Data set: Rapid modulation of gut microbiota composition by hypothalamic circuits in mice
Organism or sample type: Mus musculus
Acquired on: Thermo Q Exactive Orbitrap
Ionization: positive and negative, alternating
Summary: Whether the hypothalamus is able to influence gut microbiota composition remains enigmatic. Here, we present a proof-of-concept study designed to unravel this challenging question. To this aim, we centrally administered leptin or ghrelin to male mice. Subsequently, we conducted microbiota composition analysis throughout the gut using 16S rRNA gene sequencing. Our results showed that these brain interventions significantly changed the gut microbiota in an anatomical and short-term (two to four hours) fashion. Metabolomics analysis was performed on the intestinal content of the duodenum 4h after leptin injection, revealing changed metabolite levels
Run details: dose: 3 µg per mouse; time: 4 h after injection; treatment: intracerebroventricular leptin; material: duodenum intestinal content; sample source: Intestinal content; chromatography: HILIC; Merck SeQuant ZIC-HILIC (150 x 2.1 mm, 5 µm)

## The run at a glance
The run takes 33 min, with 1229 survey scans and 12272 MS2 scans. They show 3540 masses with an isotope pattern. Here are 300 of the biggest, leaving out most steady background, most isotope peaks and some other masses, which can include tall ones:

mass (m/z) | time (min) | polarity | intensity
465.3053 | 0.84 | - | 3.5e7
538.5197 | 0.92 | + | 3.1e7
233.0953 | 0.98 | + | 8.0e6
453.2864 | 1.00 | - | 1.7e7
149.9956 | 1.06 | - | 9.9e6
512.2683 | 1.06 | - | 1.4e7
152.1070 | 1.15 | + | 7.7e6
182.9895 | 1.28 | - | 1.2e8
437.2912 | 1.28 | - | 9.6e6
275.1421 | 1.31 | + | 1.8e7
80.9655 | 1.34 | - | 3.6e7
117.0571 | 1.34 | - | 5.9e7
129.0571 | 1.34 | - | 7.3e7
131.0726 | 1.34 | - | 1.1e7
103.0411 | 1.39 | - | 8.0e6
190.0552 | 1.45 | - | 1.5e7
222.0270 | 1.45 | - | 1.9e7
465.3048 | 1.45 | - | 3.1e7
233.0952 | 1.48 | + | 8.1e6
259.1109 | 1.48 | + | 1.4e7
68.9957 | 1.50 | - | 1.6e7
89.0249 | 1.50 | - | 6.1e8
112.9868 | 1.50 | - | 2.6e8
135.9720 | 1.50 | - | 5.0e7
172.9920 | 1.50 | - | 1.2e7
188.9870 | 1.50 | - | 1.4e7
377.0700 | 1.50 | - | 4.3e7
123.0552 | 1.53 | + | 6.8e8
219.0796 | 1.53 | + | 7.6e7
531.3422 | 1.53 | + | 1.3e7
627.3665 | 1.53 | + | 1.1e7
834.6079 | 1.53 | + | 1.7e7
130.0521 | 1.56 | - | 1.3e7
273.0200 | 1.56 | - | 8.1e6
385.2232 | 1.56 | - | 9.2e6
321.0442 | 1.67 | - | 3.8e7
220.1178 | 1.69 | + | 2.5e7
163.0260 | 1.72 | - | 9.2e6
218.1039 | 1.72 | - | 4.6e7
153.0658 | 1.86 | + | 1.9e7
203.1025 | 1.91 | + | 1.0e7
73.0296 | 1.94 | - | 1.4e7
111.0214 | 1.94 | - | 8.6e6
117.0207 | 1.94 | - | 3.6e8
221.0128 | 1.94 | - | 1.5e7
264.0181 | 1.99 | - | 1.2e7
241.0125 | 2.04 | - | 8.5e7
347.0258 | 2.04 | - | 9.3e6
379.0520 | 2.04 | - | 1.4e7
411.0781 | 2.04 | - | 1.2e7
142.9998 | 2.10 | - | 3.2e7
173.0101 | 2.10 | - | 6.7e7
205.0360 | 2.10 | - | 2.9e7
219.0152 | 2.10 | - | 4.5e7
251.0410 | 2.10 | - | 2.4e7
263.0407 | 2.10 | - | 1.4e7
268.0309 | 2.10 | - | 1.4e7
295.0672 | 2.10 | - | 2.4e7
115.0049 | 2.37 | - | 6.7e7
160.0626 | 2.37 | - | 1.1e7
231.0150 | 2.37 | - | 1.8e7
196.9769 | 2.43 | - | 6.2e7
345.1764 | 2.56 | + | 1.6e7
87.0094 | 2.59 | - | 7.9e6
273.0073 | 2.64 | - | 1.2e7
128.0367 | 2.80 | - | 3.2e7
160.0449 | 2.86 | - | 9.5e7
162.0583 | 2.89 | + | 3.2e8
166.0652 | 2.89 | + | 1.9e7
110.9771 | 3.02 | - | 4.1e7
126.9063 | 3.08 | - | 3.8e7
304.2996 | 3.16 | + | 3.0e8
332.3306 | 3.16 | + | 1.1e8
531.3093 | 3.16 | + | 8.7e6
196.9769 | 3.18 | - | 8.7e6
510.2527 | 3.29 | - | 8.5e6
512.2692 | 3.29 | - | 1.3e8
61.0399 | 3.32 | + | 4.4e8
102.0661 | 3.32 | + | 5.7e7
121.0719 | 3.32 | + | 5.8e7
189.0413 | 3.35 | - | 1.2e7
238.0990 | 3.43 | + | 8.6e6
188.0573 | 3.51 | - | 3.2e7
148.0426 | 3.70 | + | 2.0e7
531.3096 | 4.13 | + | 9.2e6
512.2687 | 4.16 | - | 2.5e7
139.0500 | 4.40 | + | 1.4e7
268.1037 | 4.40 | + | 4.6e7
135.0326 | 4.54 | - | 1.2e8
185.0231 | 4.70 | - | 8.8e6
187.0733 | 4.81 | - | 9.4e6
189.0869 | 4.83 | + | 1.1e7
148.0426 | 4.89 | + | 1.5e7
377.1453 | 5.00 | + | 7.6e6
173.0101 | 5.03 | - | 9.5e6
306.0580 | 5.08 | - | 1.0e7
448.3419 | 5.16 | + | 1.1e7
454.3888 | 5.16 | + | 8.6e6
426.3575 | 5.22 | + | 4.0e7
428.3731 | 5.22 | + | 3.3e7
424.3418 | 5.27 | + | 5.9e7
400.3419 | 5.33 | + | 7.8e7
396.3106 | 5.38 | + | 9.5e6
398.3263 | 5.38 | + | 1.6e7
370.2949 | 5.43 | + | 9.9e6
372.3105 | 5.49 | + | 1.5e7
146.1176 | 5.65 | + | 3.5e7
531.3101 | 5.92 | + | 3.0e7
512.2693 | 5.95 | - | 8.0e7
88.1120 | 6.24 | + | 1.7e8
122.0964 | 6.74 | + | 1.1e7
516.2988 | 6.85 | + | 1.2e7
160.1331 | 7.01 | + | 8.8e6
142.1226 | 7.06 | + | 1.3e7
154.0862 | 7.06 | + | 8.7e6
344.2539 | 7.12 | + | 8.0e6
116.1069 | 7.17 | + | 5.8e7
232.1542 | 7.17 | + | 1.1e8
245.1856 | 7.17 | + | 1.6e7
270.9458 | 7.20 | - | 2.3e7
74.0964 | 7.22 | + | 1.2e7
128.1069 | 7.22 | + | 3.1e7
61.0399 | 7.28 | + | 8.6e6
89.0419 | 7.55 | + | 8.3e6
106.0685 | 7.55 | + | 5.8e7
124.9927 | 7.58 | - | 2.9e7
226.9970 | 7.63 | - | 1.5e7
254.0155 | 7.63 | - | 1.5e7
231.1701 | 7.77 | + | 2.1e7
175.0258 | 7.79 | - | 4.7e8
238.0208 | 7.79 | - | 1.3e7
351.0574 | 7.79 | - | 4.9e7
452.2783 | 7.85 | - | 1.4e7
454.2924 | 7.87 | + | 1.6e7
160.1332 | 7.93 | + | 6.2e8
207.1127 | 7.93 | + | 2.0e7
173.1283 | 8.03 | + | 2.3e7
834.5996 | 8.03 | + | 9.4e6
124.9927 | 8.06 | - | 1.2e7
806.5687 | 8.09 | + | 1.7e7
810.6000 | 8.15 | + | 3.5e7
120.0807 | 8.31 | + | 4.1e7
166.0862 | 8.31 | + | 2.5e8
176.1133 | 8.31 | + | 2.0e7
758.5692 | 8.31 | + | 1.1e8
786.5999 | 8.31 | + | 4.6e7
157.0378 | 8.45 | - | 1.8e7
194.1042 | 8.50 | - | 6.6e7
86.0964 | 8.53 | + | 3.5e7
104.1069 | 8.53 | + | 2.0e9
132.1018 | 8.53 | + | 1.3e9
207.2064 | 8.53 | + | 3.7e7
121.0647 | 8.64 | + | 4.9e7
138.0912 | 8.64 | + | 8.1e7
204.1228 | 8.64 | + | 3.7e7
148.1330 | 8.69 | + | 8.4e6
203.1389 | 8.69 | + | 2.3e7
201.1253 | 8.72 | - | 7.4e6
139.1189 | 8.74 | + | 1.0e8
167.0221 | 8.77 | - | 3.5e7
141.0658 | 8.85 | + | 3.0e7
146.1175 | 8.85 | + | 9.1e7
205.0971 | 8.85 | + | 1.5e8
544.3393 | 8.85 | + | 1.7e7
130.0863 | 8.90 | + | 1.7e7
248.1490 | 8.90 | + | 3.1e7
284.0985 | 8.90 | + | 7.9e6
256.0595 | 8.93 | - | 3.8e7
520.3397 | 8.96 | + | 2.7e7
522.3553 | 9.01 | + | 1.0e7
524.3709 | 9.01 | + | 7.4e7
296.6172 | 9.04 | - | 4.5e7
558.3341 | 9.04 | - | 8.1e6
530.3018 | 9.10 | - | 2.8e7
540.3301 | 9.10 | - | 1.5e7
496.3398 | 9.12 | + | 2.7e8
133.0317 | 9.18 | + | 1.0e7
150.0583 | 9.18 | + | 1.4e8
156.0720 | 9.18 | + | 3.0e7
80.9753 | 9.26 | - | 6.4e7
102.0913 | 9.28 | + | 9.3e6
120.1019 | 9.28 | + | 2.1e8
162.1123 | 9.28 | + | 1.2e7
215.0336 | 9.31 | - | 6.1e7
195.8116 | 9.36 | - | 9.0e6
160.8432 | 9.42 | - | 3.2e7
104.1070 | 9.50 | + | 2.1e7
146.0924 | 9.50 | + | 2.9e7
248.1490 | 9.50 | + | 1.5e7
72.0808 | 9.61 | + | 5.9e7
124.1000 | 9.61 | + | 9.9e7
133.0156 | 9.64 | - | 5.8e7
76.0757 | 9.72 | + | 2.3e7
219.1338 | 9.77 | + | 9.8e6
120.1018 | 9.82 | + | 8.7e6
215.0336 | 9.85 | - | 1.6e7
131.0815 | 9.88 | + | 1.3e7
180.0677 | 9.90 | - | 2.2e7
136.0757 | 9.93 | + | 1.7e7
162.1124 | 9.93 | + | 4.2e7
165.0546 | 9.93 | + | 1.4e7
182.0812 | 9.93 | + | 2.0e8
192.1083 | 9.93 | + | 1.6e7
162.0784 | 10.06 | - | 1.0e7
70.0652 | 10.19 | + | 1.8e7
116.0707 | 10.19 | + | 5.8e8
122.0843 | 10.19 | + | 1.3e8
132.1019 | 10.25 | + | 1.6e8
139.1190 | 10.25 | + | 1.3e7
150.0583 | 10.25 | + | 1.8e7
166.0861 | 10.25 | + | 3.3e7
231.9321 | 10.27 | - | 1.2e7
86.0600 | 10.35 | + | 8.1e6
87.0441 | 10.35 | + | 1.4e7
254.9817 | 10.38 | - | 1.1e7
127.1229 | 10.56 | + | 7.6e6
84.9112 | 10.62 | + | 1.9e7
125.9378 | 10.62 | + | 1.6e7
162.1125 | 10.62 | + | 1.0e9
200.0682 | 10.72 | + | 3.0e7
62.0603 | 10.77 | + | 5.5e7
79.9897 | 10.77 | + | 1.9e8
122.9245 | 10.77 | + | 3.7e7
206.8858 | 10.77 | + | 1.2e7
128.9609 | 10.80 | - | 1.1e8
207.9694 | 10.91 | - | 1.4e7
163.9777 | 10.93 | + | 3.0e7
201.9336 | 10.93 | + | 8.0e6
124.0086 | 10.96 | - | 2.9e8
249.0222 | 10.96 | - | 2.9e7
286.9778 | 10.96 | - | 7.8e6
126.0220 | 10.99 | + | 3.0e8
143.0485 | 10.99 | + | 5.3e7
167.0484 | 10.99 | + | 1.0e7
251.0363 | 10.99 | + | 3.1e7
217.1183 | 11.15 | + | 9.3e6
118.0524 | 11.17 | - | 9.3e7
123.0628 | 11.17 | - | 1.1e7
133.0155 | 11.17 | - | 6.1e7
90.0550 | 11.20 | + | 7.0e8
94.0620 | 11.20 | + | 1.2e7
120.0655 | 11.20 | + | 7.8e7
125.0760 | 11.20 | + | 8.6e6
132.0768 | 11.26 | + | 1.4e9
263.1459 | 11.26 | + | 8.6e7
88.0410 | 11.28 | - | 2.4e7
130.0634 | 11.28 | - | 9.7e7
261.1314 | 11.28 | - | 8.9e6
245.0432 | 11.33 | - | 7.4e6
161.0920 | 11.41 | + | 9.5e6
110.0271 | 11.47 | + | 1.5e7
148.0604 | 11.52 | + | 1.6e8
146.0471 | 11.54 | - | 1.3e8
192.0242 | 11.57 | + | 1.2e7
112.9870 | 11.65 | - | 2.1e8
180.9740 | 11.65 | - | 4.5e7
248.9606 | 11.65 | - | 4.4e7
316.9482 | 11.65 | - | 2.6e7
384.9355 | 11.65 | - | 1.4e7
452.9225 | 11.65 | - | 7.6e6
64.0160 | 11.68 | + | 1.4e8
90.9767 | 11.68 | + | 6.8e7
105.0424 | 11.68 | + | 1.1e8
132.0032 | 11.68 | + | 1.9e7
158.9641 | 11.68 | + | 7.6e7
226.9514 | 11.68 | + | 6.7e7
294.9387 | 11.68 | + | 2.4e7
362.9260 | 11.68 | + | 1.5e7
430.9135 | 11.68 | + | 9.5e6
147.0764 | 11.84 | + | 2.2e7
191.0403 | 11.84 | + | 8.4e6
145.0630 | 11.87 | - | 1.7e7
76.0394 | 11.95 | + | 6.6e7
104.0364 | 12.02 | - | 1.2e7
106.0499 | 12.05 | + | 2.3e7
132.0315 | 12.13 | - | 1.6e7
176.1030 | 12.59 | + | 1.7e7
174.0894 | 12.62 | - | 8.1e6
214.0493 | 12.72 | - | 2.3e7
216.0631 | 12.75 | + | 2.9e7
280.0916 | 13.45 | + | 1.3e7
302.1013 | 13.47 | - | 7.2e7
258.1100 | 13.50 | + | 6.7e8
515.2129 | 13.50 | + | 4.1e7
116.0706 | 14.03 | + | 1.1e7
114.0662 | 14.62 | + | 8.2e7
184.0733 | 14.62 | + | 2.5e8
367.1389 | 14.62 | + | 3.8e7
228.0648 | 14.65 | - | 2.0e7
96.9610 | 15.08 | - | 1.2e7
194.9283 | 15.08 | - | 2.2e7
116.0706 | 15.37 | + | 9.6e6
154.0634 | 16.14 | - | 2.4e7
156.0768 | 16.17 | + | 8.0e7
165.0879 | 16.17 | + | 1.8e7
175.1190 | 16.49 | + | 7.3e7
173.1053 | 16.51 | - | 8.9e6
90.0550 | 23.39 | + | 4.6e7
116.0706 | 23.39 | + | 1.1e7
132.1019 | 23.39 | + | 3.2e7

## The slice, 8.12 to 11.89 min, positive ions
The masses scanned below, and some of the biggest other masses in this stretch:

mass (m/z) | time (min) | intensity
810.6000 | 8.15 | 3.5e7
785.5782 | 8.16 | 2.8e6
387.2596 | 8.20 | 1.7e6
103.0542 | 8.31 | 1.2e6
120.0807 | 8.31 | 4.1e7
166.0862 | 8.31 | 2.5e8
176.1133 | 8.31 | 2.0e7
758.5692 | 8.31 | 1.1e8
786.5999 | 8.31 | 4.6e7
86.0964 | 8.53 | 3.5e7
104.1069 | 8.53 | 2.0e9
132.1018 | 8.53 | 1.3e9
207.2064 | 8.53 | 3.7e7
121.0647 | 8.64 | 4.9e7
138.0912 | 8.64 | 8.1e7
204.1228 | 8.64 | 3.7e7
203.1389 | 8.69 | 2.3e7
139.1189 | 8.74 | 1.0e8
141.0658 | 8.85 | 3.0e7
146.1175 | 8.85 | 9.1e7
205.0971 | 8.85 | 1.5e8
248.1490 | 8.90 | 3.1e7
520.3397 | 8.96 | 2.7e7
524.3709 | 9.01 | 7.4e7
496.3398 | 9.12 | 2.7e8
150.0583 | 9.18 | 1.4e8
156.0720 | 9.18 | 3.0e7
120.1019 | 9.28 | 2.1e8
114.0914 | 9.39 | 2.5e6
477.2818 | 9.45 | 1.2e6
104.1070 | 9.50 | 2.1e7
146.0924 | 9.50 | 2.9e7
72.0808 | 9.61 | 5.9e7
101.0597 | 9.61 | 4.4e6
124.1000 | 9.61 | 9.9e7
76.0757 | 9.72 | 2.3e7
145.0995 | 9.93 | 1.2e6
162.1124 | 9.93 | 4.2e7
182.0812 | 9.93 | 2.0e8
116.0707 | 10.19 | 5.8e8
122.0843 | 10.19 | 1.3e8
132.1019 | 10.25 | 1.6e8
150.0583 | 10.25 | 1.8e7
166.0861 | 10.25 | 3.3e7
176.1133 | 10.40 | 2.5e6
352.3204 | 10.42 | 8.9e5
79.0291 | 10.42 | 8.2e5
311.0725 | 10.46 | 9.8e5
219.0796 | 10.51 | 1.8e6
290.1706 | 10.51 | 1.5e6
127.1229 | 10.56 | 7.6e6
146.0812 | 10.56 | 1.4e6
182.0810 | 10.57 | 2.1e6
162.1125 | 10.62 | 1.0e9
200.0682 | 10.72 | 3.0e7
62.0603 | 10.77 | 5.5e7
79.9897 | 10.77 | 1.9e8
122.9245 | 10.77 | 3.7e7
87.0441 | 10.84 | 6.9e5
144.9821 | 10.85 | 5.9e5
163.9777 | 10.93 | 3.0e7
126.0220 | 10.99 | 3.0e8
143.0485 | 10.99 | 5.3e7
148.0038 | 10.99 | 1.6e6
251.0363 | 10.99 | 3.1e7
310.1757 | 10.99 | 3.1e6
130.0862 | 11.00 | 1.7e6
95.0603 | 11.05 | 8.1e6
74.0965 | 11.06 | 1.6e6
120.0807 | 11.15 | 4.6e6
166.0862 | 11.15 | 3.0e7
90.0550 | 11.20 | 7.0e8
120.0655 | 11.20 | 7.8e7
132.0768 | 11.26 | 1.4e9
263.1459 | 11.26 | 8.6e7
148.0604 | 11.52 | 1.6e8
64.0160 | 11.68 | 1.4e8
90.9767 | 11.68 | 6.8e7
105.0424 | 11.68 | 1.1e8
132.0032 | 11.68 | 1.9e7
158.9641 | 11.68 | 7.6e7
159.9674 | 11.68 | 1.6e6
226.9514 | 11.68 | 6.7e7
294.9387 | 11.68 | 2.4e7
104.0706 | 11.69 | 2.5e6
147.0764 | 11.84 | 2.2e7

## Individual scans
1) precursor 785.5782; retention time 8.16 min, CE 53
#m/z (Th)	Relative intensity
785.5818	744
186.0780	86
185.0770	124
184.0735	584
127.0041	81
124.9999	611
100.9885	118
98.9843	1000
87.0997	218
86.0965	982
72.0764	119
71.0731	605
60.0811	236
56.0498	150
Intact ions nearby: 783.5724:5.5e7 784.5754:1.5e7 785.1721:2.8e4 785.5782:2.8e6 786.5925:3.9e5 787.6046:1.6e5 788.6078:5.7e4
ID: Small ions: 86.0965 C5H12N+, 60.0811 C3H10N+, 56.0498 C3H6N+.

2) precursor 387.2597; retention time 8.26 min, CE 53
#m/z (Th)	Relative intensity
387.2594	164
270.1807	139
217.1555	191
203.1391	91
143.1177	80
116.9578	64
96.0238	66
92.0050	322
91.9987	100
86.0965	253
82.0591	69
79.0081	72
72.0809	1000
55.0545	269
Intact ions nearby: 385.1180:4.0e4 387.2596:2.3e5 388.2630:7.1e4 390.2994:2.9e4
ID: Small ions: 143.1177 C7H15N2O+, 86.0965 C5H12N+, 72.0809 C4H10N+, 55.0545 C4H7+. Commonly read as 86.0965 (leucine or isoleucine immonium), though other structures fit.

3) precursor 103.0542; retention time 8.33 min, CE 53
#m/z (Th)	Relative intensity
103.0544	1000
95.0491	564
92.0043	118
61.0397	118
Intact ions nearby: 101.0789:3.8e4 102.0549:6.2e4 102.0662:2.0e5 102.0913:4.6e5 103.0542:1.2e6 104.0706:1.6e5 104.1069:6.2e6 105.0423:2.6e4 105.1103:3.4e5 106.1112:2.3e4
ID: Ion formula probably C8H7+. May be an in-source fragment.

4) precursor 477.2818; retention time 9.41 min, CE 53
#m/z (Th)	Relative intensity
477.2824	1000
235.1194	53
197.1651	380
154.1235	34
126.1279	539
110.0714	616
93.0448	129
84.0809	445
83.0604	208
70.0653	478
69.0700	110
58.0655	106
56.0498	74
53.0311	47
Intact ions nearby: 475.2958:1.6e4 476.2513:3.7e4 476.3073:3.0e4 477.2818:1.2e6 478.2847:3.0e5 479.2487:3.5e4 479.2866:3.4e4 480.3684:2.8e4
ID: Formula candidates: C23H37N6O5+, score 0.32. Small ions: 126.1279 C8H16N+, 110.0714 C5H8N3+, 93.0448 C5H5N2+, 84.0809 C5H10N+, 83.0604 C4H7N2+, 70.0653 C4H8N+, 69.0700 C5H9+, 58.0655 C3H8N+, 56.0498 C3H6N+. Commonly read as 110.0714 (histidine immonium), 84.0809 (lysine or pipecolate immonium), 70.0653 (proline immonium), though other structures fit.

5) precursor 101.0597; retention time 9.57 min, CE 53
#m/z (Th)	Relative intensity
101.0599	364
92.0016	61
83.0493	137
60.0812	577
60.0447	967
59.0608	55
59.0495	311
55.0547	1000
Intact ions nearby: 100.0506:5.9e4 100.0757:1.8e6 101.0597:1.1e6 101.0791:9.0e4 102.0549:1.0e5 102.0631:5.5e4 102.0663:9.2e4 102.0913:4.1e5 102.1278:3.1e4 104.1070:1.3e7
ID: C5H9O2+; most likely C5H8O2 as [M+H]+. No structure assigned.

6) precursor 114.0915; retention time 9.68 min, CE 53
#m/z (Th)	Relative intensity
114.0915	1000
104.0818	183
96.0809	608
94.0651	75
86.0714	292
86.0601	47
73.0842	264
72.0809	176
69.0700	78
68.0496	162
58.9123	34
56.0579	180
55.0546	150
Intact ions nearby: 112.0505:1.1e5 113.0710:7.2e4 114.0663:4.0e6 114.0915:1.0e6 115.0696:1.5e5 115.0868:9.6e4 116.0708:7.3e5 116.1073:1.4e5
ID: C6H12NO+; most likely C6H11NO as [M+H]+. No structure assigned. Estimated probability 0.78. The spectrum may be mixed.
Fragment ions: 55.0546 C4H7+ loss of C2H5NO; 68.0496 C4H6N+ loss of C2H6O; 69.0700 C5H9+ loss of CH3NO; 72.0809 C4H10N+ loss of C2H2O; 86.0601 C4H8NO+ loss of C2H4; 96.0809 C6H10N+ loss of H2O; 114.0915 C6H12NO+ (precursor)
Possible structures for C6H11NO [M+H]+ (probability): Caprolactam, OC1=NCCCCC1 (13%); not listed (87%)

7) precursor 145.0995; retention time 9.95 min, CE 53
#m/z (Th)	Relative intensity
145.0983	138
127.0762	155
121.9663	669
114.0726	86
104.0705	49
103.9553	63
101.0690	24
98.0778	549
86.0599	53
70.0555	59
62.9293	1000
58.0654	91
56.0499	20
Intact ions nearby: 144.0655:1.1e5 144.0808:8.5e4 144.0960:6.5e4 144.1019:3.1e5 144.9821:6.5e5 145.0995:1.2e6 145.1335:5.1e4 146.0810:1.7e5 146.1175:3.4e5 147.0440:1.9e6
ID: No confident match or formula.

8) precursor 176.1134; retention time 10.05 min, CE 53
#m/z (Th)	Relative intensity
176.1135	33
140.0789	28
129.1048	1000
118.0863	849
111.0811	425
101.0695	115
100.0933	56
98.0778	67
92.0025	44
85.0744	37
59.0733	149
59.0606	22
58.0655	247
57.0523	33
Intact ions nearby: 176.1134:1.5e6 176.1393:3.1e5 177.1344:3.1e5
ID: Unassigned.

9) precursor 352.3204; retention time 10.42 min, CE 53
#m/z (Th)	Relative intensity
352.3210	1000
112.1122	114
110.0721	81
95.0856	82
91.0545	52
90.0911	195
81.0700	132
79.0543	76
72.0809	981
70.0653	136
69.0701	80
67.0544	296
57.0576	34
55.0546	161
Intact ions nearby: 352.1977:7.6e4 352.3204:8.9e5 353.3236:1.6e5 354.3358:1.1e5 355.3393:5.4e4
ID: [M+H]+ of C22H41NO2; a weak lead is 2-(dimethylamino)ethyl (9Z,12Z)-octadeca-9,12-dienoate, CCCCCC=CCC=CCCCCCCCC(=O)OCCN(C)C or something close to it. Estimated probability 0.55. Likely class: Fatty Acyls.
Fragment ions: 55.0546 C4H7+; 67.0544 C5H7+; 69.0701 C5H9+; 70.0653 C4H8N+; 72.0809 C4H10N+; 79.0543 C6H7+; 81.0700 C6H9+; 90.0911 C4H12NO+; 91.0545 C7H7+; 95.0856 C7H11+; 112.1122 C7H14N+; 352.3210 C22H42NO2+ (precursor)

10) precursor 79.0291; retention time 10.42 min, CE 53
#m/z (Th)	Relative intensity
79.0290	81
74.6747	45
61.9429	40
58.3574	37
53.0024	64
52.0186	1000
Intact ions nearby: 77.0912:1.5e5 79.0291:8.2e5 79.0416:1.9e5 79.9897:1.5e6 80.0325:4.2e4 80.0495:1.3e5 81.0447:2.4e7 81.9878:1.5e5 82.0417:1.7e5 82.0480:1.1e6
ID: C4H3N2+; most likely C4H2N2 as [M+H]+. No structure assigned. Estimated probability 0.73.
Fragment ions: 52.0186 C3H2N+ loss of HCN; 79.0290 C4H3N2+ (precursor)
Possible structures for C4H2N2 [M+H]+ (probability): fumaronitrile, N#CC=CC#N (12%); not listed (88%)

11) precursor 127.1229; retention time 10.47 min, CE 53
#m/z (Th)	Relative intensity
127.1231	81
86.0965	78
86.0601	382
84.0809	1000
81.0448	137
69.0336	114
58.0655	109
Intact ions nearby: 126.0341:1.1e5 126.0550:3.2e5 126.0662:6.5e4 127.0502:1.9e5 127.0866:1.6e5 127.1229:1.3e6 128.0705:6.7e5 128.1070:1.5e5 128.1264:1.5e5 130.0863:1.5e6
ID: C7H15N2+; most likely C7H14N2 as [M+H]+. No structure assigned. Estimated probability 0.71.
Fragment ions: 58.0655 C3H8N+ loss of C4H7N; 84.0809 C5H10N+ loss of C2H5N; 86.0965 C5H12N+ loss of C2H3N; 127.1231 C7H15N2+ (precursor)

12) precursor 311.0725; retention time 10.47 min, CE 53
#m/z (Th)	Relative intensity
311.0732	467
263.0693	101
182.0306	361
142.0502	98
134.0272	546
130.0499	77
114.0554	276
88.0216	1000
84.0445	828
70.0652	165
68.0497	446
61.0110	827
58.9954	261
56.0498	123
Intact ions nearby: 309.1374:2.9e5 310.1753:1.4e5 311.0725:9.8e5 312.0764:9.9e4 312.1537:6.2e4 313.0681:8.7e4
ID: C10H19N2O5S2+; most likely C10H18N2O5S2 as [M+H]+. No structure assigned. Estimated probability 0.85. Likely class: Carboxylic acids and derivatives.
Fragment ions: 56.0498 C3H6N+; 58.9954 C2H3S+; 61.0110 C2H5S+; 68.0497 C4H6N+; 70.0652 C4H8N+; 84.0445 C4H6NO+; 88.0216 C3H6NS+; 114.0554 C5H8NO2+; 130.0499 C5H8NO3+; 134.0272 C4H8NO2S+; 142.0502 C6H8NO3+; 182.0306 C5H12NO2S2+; 263.0693 C9H15N2O5S+ loss of CH4S; 311.0732 C10H19N2O5S2+ (precursor)
Possible structures for C10H18N2O5S2 [M+H]+ (probability): CSCSCC(NC(=O)CCC(N)C(=O)O)C(=O)O (in silico) (22%); not listed (78%)

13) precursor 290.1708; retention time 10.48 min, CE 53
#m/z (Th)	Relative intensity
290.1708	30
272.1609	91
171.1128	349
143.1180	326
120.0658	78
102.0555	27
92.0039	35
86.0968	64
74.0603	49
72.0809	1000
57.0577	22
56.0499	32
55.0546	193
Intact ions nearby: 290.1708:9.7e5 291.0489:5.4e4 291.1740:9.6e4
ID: [M+H]+ of C12H23N3O5; a weak lead is Val-Ala-Thr, CC(NC(=O)C(N)C(C)C)C(=O)NC(C(=O)O)C(C)O or something close to it. Estimated probability 0.58.
Fragment ions: 55.0546 C4H7+; 72.0809 C4H10N+; 74.0603 C3H8NO+; 86.0968 C5H12N+; 120.0658 C4H10NO3+; 143.1180 C7H15N2O+; 171.1128 C8H15N2O2+; 272.1609 C12H22N3O4+ loss of H2O; 290.1708 C12H24N3O5+ (precursor)

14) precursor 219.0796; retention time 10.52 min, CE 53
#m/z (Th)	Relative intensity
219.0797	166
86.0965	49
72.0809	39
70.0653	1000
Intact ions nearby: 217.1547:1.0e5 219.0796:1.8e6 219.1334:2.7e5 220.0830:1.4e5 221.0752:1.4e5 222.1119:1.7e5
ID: Likely prolylcysteine, O=C(O)C(CS)NC(=O)C1CCCN1 or a close isomer (C8H14N2O3S, [M+H]+). Estimated probability 0.74. Likely class: Carboxylic acids and derivatives.
Fragment ions: 70.0653 C4H8N+; 86.0965 C5H12N+; 219.0797 C8H15N2O3S+ (precursor)

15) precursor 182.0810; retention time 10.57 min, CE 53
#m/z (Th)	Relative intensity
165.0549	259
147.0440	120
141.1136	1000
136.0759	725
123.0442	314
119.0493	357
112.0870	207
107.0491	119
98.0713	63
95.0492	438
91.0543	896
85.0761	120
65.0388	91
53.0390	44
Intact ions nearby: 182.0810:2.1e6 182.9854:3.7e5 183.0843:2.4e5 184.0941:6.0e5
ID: Ion formula C9H12NO3+; adduct and structure open. Estimated probability 1.00. Likely class: Carboxylic acids and derivatives.
Fragment ions: 53.0390 C4H5+; 65.0388 C5H5+; 91.0543 C7H7+ loss of C2H5NO3; 95.0492 C6H7O+ loss of C3H5NO2; 107.0491 C7H7O+ loss of C2H5NO2; 119.0493 C8H7O+ loss of CH5NO2; 123.0442 C7H7O2+ loss of C2H5NO; 136.0759 C8H10NO+ loss of CH2O2; 147.0440 C9H7O2+ loss of H2O + NH3; 165.0549 C9H9O3+ loss of NH3

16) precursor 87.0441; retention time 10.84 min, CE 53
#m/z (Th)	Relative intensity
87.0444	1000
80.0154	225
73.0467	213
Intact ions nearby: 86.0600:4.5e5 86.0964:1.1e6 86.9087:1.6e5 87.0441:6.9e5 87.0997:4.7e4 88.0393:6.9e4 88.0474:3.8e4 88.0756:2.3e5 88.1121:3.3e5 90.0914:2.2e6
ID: Ion formula C4H7O2+; adduct and structure open. May be an in-source fragment.

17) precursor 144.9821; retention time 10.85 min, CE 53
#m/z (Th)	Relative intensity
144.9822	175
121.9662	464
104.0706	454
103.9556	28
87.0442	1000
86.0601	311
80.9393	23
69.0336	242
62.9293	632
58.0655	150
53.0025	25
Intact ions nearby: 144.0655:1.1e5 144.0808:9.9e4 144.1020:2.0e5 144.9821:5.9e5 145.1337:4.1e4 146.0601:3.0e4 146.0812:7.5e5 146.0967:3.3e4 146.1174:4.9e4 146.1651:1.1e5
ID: Likely inorganic or metal-containing ion. A better scan would help confirm this. Estimated probability 0.78.

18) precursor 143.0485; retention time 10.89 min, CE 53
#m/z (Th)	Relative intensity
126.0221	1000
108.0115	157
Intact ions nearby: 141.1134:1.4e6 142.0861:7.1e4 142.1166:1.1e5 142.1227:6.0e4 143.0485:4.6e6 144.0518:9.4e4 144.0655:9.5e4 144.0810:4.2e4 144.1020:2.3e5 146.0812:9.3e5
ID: [M+NH4]+ of C2H7NO3S, probably Taurine, NCCS(=O)(=O)O. Estimated probability 0.78.
Fragment ions: 108.0115 C2H6NO2S+ loss of H2O + NH3; 126.0221 C2H8NO3S+ loss of NH3
Possible structures for C2H7NO3S [M+NH4]+ (probability): Taurine, NCCS(=O)(=O)O (78%); not listed (22%)

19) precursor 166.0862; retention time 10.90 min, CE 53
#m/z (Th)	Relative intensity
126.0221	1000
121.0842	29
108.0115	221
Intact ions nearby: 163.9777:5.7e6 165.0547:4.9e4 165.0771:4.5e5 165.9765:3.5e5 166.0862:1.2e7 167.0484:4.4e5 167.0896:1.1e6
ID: Ion formula probably C9H12NO2+. Much of the strong signal is not assigned to this ion.

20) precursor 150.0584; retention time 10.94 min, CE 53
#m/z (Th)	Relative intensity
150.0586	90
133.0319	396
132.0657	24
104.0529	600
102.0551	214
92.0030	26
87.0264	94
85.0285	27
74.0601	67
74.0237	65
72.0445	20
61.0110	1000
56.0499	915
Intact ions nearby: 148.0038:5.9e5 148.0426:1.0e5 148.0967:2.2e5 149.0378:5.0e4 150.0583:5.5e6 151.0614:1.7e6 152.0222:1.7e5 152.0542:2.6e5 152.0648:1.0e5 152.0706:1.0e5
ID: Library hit: Methionine; C5H11NO2S; [M+H]+; CSCCC(N)C(=O)O. Compound class: Carboxylic acids and derivatives.
Fragment ions: 56.0499 C3H6N+ loss of C2H6O2S; 61.0110 C2H5S+ loss of C3H7NO2; 74.0237 C2H4NO2+ loss of C3H8S; 74.0601 C3H8NO+ loss of C2H4OS; 85.0285 C4H5O2+; 87.0264 C4H7S+ loss of CH5NO2; 102.0551 C4H8NO2+ loss of CH4S; 104.0529 C4H10NS+ loss of CH2O2; 133.0319 C5H9O2S+ loss of NH3; 150.0586 C5H12NO2S+ (precursor)

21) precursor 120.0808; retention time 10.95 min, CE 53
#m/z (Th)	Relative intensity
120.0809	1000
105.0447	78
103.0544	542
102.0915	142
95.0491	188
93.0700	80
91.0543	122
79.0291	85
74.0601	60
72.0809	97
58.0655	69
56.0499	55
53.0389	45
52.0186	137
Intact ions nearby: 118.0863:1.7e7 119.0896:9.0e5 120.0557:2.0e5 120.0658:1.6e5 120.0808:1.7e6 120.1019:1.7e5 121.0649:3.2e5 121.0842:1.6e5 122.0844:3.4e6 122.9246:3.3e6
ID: Ion formula C8H10N+; adduct and structure open. May be an in-source fragment. Estimated probability 1.00.
Fragment ions: 52.0186 C3H2N+ loss of C5H8; 53.0389 C4H5+ loss of C4H5N; 56.0499 C3H6N+ loss of C5H4; 91.0543 C7H7+ loss of CH3N; 93.0700 C7H9+ loss of HCN; 103.0544 C8H7+ loss of NH3; 120.0809 C8H10N+ (precursor)

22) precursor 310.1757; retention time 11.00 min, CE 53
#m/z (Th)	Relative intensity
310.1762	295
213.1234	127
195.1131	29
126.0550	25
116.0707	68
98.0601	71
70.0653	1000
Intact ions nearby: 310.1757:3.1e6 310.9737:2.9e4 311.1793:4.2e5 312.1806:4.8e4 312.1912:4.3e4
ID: Likely Pro-Pro-Pro, O=C(O)C1CCCN1C(=O)C1CCCN1C(=O)C1CCCN1 or a close isomer (C15H23N3O4, [M+H]+). Estimated probability 0.79. Likely class: Polypeptides.
Fragment ions: 70.0653 C4H8N+; 98.0601 C5H8NO+; 116.0707 C5H10NO2+; 213.1234 C10H17N2O3+ loss of C5H7NO; 310.1762 C15H24N3O4+ (precursor)

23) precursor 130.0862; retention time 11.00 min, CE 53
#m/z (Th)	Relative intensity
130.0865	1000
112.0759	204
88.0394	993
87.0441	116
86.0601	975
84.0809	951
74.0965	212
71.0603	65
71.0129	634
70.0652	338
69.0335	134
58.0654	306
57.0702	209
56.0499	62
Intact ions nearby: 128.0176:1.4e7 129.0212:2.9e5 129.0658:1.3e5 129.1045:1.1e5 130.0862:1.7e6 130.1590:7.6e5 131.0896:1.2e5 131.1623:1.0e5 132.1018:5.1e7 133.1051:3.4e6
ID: Ion formula C6H12NO2+; adduct and structure open. Estimated probability 1.00. Likely class: Carboxylic acids and derivatives.
Fragment ions: 56.0499 C3H6N+ loss of C3H6O2; 57.0702 C4H9+ loss of C2H3NO2; 58.0654 C3H8N+ loss of C3H4O2; 69.0335 C4H5O+ loss of C2H7NO; 70.0652 C4H8N+ loss of C2H4O2; 71.0129 C3H3O2+ loss of C3H9N; 74.0965 C4H12N+ loss of C2O2; 84.0809 C5H10N+ loss of CH2O2; 86.0601 C4H8NO+ loss of C2H4O; 87.0441 C4H7O2+ loss of C2H5N; 88.0394 C3H6NO2+ loss of C3H6; 112.0759 C6H10NO+ loss of H2O; 130.0865 C6H12NO2+ (precursor)

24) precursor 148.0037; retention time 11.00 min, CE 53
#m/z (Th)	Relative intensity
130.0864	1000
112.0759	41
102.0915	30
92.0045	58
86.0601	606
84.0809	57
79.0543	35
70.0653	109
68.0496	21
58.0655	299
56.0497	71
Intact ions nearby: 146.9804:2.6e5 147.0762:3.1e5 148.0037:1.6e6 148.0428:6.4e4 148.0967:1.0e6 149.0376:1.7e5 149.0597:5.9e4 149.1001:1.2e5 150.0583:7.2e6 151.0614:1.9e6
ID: Comes out with scan 18, and the two masses fit one molecule, C2H7NO3S, as [M+NH4]+ there and [M+Na]+ here. From this scan alone: Not annotated.

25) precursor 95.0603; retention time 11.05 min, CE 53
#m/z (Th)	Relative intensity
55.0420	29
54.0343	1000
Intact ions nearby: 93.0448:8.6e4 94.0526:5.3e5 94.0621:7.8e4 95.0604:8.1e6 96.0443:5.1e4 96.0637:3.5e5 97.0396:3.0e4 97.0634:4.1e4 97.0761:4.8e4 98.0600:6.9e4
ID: Ion formula C5H7N2+; adduct and structure open. May be an in-source fragment. Estimated probability 1.00.
Fragment ions: 54.0343 C3H4N+ loss of C2H3N

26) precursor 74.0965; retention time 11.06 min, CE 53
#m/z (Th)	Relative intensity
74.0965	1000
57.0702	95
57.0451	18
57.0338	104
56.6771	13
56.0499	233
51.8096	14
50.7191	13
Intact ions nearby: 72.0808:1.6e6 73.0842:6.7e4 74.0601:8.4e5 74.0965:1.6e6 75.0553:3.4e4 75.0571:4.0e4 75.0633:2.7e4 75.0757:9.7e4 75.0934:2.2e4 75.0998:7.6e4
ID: Ion formula probably C4H12N+.

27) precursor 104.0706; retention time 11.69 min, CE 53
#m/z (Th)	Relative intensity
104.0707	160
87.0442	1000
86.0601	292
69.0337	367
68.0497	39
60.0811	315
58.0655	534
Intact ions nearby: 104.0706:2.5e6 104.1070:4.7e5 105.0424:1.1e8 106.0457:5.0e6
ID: [M+H]+ of C4H9NO2, probably gamma-Aminobutyric acid, NCCCC(=O)O. Estimated probability 0.72.
Fragment ions: 58.0655 C3H8N+ loss of CH2O2; 60.0811 C3H10N+ loss of CO2; 69.0337 C4H5O+ loss of H2O + NH3; 86.0601 C4H8NO+ loss of H2O; 87.0442 C4H7O2+ loss of NH3; 104.0707 C4H10NO2+ (precursor)
Possible structures for C4H9NO2 [M+H]+ (probability): gamma-Aminobutyric acid, NCCCC(=O)O (72%); not listed (28%)

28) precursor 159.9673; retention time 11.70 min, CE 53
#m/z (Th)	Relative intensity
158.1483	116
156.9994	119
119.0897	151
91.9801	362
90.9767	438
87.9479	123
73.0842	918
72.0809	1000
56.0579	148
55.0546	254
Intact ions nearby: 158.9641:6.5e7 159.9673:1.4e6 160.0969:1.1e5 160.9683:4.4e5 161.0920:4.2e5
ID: No confident match or formula.

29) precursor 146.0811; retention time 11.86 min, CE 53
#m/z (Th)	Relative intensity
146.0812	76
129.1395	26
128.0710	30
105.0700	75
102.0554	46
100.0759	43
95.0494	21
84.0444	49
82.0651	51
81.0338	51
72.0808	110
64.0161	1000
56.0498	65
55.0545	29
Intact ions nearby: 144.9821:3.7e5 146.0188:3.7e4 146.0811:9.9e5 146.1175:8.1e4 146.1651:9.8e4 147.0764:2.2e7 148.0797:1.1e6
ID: C6H12NO3+; most likely C6H11NO3 as [M+H]+. No structure assigned. Estimated probability 0.72.
Fragment ions: 56.0498 C3H6N+ loss of C3H6O3; 72.0808 C4H10N+ loss of C2H2O3; 81.0338 C5H5O+; 82.0651 C5H8N+ loss of CH2O2 + H2O; 84.0444 C4H6NO+ loss of C2H6O2; 100.0759 C5H10NO+ loss of CH2O2; 102.0554 C4H8NO2+ loss of C2H4O; 146.0812 C6H12NO3+ (precursor)

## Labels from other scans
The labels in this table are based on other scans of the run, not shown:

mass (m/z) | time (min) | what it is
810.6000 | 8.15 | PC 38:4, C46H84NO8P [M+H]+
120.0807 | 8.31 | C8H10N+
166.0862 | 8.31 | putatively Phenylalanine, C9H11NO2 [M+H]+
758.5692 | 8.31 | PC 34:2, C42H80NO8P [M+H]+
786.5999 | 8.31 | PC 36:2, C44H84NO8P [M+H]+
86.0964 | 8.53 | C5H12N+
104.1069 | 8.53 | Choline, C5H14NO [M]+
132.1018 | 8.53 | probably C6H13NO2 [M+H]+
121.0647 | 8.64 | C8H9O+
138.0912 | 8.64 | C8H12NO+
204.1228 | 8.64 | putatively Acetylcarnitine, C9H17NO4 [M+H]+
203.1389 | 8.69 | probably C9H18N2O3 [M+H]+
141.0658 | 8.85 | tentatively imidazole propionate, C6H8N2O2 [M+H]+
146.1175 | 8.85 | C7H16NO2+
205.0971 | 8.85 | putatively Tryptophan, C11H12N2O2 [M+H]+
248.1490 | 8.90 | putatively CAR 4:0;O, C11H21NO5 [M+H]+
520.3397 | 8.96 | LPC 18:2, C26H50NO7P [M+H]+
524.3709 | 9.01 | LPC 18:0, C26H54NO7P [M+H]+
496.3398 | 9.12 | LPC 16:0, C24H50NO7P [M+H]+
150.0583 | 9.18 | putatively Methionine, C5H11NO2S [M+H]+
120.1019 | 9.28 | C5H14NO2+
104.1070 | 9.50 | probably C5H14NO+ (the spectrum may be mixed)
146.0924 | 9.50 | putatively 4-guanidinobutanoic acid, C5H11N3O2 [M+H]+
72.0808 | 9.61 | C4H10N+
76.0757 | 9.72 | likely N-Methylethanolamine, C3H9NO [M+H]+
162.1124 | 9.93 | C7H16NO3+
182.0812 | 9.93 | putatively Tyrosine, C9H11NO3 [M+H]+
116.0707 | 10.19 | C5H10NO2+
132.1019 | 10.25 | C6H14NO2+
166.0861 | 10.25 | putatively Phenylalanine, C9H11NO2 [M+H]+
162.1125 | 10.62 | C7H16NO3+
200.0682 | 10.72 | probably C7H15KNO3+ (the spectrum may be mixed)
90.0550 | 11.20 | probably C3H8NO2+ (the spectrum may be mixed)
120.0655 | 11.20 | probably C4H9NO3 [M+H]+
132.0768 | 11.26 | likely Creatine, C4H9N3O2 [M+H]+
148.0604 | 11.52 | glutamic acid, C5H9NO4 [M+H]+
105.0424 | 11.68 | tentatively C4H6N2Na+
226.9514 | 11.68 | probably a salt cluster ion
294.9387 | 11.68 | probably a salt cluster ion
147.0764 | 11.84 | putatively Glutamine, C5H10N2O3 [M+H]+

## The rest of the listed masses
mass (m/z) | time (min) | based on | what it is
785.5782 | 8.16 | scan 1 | unassigned
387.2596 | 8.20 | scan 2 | unassigned
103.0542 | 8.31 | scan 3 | tentatively C8H7+
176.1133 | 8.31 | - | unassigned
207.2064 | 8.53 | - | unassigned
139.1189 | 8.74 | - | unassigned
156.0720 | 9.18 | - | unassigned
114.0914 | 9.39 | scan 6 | probably C6H11NO [M+H]+ (the spectrum may be mixed)
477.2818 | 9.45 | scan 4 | unassigned
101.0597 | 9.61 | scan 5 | probably C5H8O2 [M+H]+
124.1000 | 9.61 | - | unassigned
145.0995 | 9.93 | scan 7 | unassigned
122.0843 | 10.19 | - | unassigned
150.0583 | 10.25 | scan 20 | putatively Methionine, C5H11NO2S [M+H]+
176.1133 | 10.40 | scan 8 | unassigned
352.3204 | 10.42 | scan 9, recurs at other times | tentatively 2-(dimethylamino)ethyl (9Z,12Z)-octadeca-9,12-dienoate or an isomer, C22H41NO2 [M+H]+ (perhaps background, or a peak's tail)
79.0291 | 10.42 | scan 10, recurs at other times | probably C4H2N2 [M+H]+ (perhaps background, or a peak's tail)
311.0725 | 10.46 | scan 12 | probably C10H18N2O5S2 [M+H]+
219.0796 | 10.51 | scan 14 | likely prolylcysteine or an isomer, C8H14N2O3S [M+H]+
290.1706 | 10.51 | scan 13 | tentatively Val-Ala-Thr or an isomer, C12H23N3O5 [M+H]+
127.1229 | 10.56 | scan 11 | probably C7H14N2 [M+H]+
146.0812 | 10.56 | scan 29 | probably C6H11NO3 [M+H]+
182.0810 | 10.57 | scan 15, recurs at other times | C9H12NO3+ (perhaps background, or a peak's tail)
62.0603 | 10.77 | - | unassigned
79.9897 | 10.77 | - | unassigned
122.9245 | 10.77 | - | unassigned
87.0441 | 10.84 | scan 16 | probably C4H7O2+
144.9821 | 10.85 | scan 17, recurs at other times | probably an inorganic or metal-containing ion (perhaps background, or a peak's tail)
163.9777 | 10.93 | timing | probably [M+K]+ of the molecule that gives 143.0485 (likely Taurine)
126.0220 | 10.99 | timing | probably [M+H]+ of the molecule that gives 143.0485 (likely Taurine)
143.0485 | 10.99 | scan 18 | likely Taurine, C2H7NO3S [M+NH4]+
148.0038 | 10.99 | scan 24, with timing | probably [M+Na]+ of the molecule that gives 143.0485 (likely Taurine)
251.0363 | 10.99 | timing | probably [2M+H]+ of the molecule that gives 143.0485 (likely Taurine)
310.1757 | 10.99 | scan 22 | likely Pro-Pro-Pro or an isomer, C15H23N3O4 [M+H]+
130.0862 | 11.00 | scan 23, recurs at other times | C6H12NO2+ (perhaps background, or a peak's tail)
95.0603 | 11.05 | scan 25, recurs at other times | C5H7N2+ (perhaps background, or a peak's tail)
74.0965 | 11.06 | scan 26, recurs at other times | tentatively C4H12N+ (perhaps background, or a peak's tail)
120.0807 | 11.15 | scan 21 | C8H10N+
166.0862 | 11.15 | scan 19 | tentatively C9H12NO2+ (the spectrum may be mixed)
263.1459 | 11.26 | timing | probably [2M+H]+ of the molecule that gives 132.0768 (likely Creatine)
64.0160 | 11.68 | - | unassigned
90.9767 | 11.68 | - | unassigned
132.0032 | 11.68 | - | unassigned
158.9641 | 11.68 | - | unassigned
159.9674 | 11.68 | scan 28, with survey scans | probably an isotope peak of 158.9641
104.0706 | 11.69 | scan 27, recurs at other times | likely gamma-Aminobutyric acid, C4H9NO2 [M+H]+ (perhaps background, or a peak's tail)

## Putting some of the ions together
- At 10.99 min, 5 masses probably come from one molecule, likely Taurine (C2H7NO3S): 143.0485 [M+NH4]+, 126.0220 [M+H]+, 148.0038 [M+Na]+, 163.9777 [M+K]+ and 251.0363 [2M+H]+.
- At 11.26 min, 2 masses probably come from one molecule, likely Creatine (C4H9N3O2): 132.0768 [M+H]+ and 263.1459 [2M+H]+.